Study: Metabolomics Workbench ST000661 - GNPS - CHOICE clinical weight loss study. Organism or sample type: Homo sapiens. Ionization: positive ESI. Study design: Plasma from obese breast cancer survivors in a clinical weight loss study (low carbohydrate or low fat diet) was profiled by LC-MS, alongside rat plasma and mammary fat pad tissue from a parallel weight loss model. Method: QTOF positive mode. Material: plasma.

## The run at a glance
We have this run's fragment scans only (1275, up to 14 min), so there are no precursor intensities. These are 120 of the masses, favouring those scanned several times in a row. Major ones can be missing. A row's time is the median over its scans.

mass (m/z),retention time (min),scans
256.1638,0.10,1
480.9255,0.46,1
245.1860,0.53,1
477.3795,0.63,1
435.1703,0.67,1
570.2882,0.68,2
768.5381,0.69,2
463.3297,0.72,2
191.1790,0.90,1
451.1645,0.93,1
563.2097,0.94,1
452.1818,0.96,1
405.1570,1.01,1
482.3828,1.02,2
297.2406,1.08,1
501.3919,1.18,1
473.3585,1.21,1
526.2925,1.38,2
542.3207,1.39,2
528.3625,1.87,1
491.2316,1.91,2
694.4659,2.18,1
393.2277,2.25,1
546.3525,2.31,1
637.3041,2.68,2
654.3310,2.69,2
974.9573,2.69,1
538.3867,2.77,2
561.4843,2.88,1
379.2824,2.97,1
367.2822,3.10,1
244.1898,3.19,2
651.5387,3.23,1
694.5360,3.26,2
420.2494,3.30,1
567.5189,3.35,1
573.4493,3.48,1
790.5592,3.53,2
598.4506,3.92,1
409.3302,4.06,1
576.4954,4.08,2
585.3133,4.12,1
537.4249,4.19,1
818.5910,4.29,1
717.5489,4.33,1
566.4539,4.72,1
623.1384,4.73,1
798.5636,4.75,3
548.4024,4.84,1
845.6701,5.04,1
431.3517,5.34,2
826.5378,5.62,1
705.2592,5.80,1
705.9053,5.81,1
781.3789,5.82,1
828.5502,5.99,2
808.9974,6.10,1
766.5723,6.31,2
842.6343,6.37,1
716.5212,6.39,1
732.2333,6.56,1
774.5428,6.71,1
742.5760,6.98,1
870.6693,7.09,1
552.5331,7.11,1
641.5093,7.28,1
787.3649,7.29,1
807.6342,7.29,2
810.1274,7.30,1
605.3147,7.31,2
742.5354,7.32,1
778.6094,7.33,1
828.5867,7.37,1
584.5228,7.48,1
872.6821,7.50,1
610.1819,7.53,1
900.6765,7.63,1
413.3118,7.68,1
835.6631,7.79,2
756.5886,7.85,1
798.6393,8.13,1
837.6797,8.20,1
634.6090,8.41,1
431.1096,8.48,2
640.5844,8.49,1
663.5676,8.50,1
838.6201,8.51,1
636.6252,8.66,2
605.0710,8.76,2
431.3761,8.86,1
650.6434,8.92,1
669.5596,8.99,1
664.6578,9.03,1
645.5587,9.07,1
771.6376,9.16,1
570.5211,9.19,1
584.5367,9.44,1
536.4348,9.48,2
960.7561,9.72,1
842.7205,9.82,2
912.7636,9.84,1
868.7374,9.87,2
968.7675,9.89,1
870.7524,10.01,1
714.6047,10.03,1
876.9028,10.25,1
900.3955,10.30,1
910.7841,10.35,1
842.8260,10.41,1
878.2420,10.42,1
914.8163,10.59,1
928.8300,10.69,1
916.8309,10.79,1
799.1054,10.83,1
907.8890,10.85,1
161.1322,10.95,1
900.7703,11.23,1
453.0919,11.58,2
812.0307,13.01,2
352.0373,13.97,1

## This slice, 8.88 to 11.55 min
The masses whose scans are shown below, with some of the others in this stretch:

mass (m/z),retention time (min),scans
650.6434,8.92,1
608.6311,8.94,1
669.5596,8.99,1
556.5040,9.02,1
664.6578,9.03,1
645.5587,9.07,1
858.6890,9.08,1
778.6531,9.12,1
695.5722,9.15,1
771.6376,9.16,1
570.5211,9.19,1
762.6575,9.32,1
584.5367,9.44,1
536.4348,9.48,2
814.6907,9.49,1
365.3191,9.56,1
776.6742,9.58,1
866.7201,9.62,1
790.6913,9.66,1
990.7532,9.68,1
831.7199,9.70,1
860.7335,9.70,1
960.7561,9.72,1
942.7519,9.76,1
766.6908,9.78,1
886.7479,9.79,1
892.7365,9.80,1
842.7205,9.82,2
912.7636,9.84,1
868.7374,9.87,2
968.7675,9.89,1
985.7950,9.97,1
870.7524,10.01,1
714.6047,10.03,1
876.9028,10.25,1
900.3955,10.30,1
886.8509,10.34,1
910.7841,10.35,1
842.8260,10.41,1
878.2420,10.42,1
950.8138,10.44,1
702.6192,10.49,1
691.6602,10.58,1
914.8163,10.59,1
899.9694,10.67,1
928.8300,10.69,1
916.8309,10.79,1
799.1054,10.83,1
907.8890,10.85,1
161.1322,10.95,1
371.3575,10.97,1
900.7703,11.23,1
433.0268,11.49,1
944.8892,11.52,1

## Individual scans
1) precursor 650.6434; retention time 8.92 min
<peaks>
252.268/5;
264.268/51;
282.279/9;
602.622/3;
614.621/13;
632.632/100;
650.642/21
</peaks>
Cer 18:1;O2/24:0, C42H83NO3, [M+H]+; ceramide by its class-specific fragments.
Fragment ions:
252.268: C17H34N+
264.268: C18H34N+
282.279: C18H36NO+
614.621: C42H80NO+ loss of 2 H2O
632.632: C42H82NO2+ loss of H2O
650.642: precursor

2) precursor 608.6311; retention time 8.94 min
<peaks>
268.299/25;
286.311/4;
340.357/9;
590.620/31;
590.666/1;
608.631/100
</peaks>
Ion C40H82NO2+, likely [M+H]+ of C40H81NO2; structure open. (p = 1.00). Likely class: Fatty Acyls.
Fragment ions:
268.299: C18H38N+
286.311: C18H40NO+
340.357: C22H46NO+
590.620: C40H80NO+ loss of H2O
608.631: precursor

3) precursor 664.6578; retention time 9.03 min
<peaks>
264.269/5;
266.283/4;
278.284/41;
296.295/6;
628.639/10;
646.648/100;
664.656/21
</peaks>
Ion C43H86NO3+, likely [M+H]+ of C43H85NO3; structure open. (p = 0.99). Likely class: Sphingolipids.
Fragment ions:
264.269: C18H34N+
266.283: C18H36N+
278.284: C19H36N+
296.295: C19H38NO+
628.639: C43H82NO+ loss of 2 H2O
646.648: C43H84NO2+ loss of H2O
664.656: precursor

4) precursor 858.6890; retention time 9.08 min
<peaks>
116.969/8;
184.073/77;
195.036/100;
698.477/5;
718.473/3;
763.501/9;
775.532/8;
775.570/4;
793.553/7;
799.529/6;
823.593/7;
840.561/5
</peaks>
[M+H]+ of PC 41:1, C49H96NO8P (rule-based lipid annotation).
Fragment ions:
184.073: C5H15NO4P+

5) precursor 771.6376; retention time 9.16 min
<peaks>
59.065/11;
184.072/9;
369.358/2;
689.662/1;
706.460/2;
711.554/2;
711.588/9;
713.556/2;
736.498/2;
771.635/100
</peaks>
Level 3: SM 39:2;O2 | C44H87N2O6P | [M+H]+.
Fragment ions:
711.554: C41H78NO6P+•
713.556: C40H78N2O6P+ loss of C4H10
771.635: precursor

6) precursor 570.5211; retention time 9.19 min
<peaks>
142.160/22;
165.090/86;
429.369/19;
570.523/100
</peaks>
Ion formula C38H68NO2+; adduct and structure open. (p = 0.94).
Fragment ions:
142.160: C9H20N+
165.090: C10H13O2+
570.523: precursor

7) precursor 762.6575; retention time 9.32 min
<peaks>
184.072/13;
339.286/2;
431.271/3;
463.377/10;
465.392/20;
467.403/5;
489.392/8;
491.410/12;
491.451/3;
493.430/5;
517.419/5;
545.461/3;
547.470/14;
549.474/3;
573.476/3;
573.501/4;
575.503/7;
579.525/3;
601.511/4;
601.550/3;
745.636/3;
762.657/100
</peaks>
Lipid: TG 44:3 (C47H84O6, [M+NH4]+).
Fragment ions:
463.377: C29H51O4+
465.392: C29H53O4+
489.392: C31H53O4+
491.410: C31H55O4+
547.470: C35H63O4+
573.476: C36H63NO4+•
575.503: C37H67O4+
745.636: C47H85O6+ loss of NH3
762.657: precursor

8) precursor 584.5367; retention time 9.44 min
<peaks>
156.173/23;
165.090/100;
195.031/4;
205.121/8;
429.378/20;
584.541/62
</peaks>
Candidate ion formulas, none certain: C39H70NO2+ 0.18. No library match.

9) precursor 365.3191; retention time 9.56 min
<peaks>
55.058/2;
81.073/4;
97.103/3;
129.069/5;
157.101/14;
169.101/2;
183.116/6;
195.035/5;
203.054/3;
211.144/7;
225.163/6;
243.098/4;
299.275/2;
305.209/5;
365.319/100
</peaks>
Ion formula probably C27H41+. (p = 0.56).
Fragment ions:
129.069: C10H9+
157.101: C12H13+
169.101: C13H13+
183.116: C14H15+
225.163: C17H21+
299.275: C22H35+ loss of C5H6
365.319: precursor

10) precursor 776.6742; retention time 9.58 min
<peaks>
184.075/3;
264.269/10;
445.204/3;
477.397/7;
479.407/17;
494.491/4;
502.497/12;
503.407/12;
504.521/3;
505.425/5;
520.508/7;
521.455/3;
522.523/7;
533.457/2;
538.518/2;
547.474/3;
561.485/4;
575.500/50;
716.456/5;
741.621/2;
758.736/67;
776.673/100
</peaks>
Lipid: TG 45:3 (C48H86O6, [M+NH4]+). Sum composition; the individual chains are not resolved.
Fragment ions:
264.269: C18H34N+
477.397: C30H53O4+
494.491: C32H64NO2+
502.497: C34H64NO+
503.407: C32H55O4+
505.425: C32H57O4+
520.508: C34H66NO2+
521.455: C33H61O4+
522.523: C34H68NO2+
776.673: precursor

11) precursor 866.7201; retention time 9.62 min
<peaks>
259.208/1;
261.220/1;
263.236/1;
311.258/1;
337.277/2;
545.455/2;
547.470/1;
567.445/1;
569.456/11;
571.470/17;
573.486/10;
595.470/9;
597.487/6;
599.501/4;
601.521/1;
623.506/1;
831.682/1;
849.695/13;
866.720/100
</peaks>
[M+NH4]+ of TG 52:7, C55H92O6 (rule-based lipid annotation).
Fragment ions:
311.258: C19H35O3+
337.277: C24H35N+•
545.455: C35H61O4+
547.470: C35H63O4+
569.456: C37H61O4+
571.470: C37H63O4+
573.486: C37H65O4+
595.470: C39H63O4+
597.487: C39H65O4+
599.501: C39H67O4+
601.521: C39H69O4+
623.506: C41H67O4+
831.682: C55H91O5+ loss of H2O + NH3
849.695: C55H93O6+ loss of NH3
866.720: precursor

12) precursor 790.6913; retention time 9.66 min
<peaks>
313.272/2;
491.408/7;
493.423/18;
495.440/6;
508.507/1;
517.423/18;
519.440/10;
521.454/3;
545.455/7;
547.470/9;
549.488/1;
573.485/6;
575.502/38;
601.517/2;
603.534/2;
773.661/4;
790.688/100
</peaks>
triacylglycerol; TG 46:3; C49H88O6; [M+NH4]+.
Fragment ions:
313.272: C19H37O3+
491.408: C31H55O4+
493.423: C31H57O4+
495.440: C31H59O4+
517.423: C33H57O4+
519.440: C33H59O4+
521.454: C33H61O4+
545.455: C35H61O4+
547.470: C35H63O4+
573.485: C37H65O4+
575.502: C37H67O4+
601.517: C39H69O4+
603.534: C39H71O4+
790.688: precursor

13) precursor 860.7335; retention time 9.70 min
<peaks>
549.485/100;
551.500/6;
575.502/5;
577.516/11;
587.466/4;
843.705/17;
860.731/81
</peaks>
Ion C53H98NO7+, likely [M+NH4]+ of C53H94O7; structure open. (p = 0.98).
Fragment ions:
549.485: C35H65O4+
575.502: C37H67O4+
843.705: C53H95O7+ loss of NH3
860.731: precursor

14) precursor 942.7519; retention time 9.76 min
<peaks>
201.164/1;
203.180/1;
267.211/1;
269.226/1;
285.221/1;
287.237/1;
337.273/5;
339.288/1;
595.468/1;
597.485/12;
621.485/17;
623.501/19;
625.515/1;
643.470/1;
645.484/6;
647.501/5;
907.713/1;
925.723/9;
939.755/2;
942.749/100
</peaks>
triacylglycerol; TG 58:11; C61H96O6; [M+NH4]+.
Fragment ions:
201.164: C15H21+
203.180: C15H23+
267.211: C20H27+
269.226: C20H29+
285.221: C20H29O+
287.237: C20H31O+
337.273: C21H37O3+
339.288: C21H39O3+
597.485: C39H65O4+
621.485: C41H65O4+
623.501: C41H67O4+
643.470: C43H63O4+
647.501: C43H67O4+
942.749: precursor

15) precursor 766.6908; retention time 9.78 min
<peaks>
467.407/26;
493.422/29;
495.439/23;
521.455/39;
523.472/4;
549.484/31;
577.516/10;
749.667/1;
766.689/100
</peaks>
Lipid: TG 44:1 (C47H88O6, [M+NH4]+).
Fragment ions:
495.439: C31H59O4+
521.455: C33H61O4+
523.472: C33H63O4+
766.689: precursor

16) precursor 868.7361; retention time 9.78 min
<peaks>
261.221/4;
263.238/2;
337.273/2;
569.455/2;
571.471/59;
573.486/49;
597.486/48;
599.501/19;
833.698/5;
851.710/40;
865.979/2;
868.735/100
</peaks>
triacylglycerol; TG 52:6; C55H94O6; [M+NH4]+.
Fragment ions:
261.221: C18H29O+
337.273: C21H37O3+
571.471: C37H63O4+
573.486: C37H65O4+
597.486: C39H65O4+
599.501: C39H67O4+
833.698: C55H93O5+ loss of H2O + NH3
851.710: C55H95O6+ loss of NH3
868.735: precursor

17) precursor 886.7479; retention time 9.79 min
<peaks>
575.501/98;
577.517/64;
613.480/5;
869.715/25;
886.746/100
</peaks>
Ion formula probably C55H100NO7+.
Fragment ions:
575.501: C37H67O4+
577.517: C37H69O4+
613.480: C39H65O5+
886.746: precursor

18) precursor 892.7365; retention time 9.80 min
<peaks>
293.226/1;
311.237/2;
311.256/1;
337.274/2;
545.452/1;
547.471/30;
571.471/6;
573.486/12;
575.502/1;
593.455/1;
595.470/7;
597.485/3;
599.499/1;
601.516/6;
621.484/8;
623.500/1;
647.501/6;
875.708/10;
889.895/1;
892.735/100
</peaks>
Lipid: TG 54:8 (C57H94O6, [M+NH4]+).
Fragment ions:
311.237: C22H31O+
337.274: C21H37O3+
547.471: C35H63O4+
571.471: C37H63O4+
573.486: C37H65O4+
575.502: C37H67O4+
595.470: C39H63O4+
597.485: C39H65O4+
601.516: C39H69O4+
647.501: C43H67O4+
875.708: C57H95O6+ loss of NH3
892.735: precursor

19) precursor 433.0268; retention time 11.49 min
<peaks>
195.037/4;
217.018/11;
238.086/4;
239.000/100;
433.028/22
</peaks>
Candidate ion formulas, none certain: C11H16N4NaO9P2+ 0.10. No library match.

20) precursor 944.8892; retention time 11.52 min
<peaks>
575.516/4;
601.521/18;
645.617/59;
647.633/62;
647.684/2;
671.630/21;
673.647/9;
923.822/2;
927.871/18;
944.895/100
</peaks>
Ion formula probably C61H116NO5+.

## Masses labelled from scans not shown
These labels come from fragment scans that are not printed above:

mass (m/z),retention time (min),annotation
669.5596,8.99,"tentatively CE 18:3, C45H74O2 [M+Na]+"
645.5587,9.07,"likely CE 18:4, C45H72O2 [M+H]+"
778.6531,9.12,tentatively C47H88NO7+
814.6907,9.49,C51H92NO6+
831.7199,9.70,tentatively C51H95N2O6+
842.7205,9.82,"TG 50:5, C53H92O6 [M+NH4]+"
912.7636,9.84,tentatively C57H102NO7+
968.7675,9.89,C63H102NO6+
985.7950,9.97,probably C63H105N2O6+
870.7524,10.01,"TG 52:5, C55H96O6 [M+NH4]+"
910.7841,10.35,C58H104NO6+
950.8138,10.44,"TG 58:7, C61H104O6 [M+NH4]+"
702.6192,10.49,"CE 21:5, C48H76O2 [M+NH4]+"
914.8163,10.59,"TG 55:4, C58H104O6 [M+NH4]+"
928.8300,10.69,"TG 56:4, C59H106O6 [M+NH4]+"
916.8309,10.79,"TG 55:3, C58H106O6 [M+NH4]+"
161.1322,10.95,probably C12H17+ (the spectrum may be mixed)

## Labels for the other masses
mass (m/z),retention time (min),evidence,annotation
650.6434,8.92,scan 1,"Cer 18:1;O2/24:0, C42H83NO3 [M+H]+"
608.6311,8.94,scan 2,probably C40H81NO2 [M+H]+
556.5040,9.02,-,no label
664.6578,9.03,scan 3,probably C43H85NO3 [M+H]+
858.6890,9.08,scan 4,"PC 41:1, C49H96NO8P [M+H]+"
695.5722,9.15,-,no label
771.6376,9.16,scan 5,"SM 39:2;O2, C44H87N2O6P [M+H]+"
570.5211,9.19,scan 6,C38H68NO2+
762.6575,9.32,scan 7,"TG 44:3, C47H84O6 [M+NH4]+"
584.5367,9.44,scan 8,no label
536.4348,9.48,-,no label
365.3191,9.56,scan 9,tentatively C27H41+
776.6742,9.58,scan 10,"TG 45:3, C48H86O6 [M+NH4]+"
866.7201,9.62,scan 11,"TG 52:7, C55H92O6 [M+NH4]+"
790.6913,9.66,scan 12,"TG 46:3, C49H88O6 [M+NH4]+"
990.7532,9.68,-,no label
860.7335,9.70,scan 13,probably C53H94O7 [M+NH4]+
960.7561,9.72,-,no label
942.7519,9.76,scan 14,"TG 58:11, C61H96O6 [M+NH4]+"
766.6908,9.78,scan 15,"TG 44:1, C47H88O6 [M+NH4]+"
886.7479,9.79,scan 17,tentatively C55H100NO7+
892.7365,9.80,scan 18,"TG 54:8, C57H94O6 [M+NH4]+"
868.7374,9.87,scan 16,"TG 52:6, C55H94O6 [M+NH4]+"
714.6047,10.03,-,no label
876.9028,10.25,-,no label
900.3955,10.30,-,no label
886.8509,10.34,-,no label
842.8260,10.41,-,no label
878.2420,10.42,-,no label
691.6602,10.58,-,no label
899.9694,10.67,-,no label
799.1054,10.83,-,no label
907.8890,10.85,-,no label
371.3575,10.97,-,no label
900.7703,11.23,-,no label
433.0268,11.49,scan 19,no label
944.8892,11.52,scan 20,perhaps an isotope peak of C61H116NO5+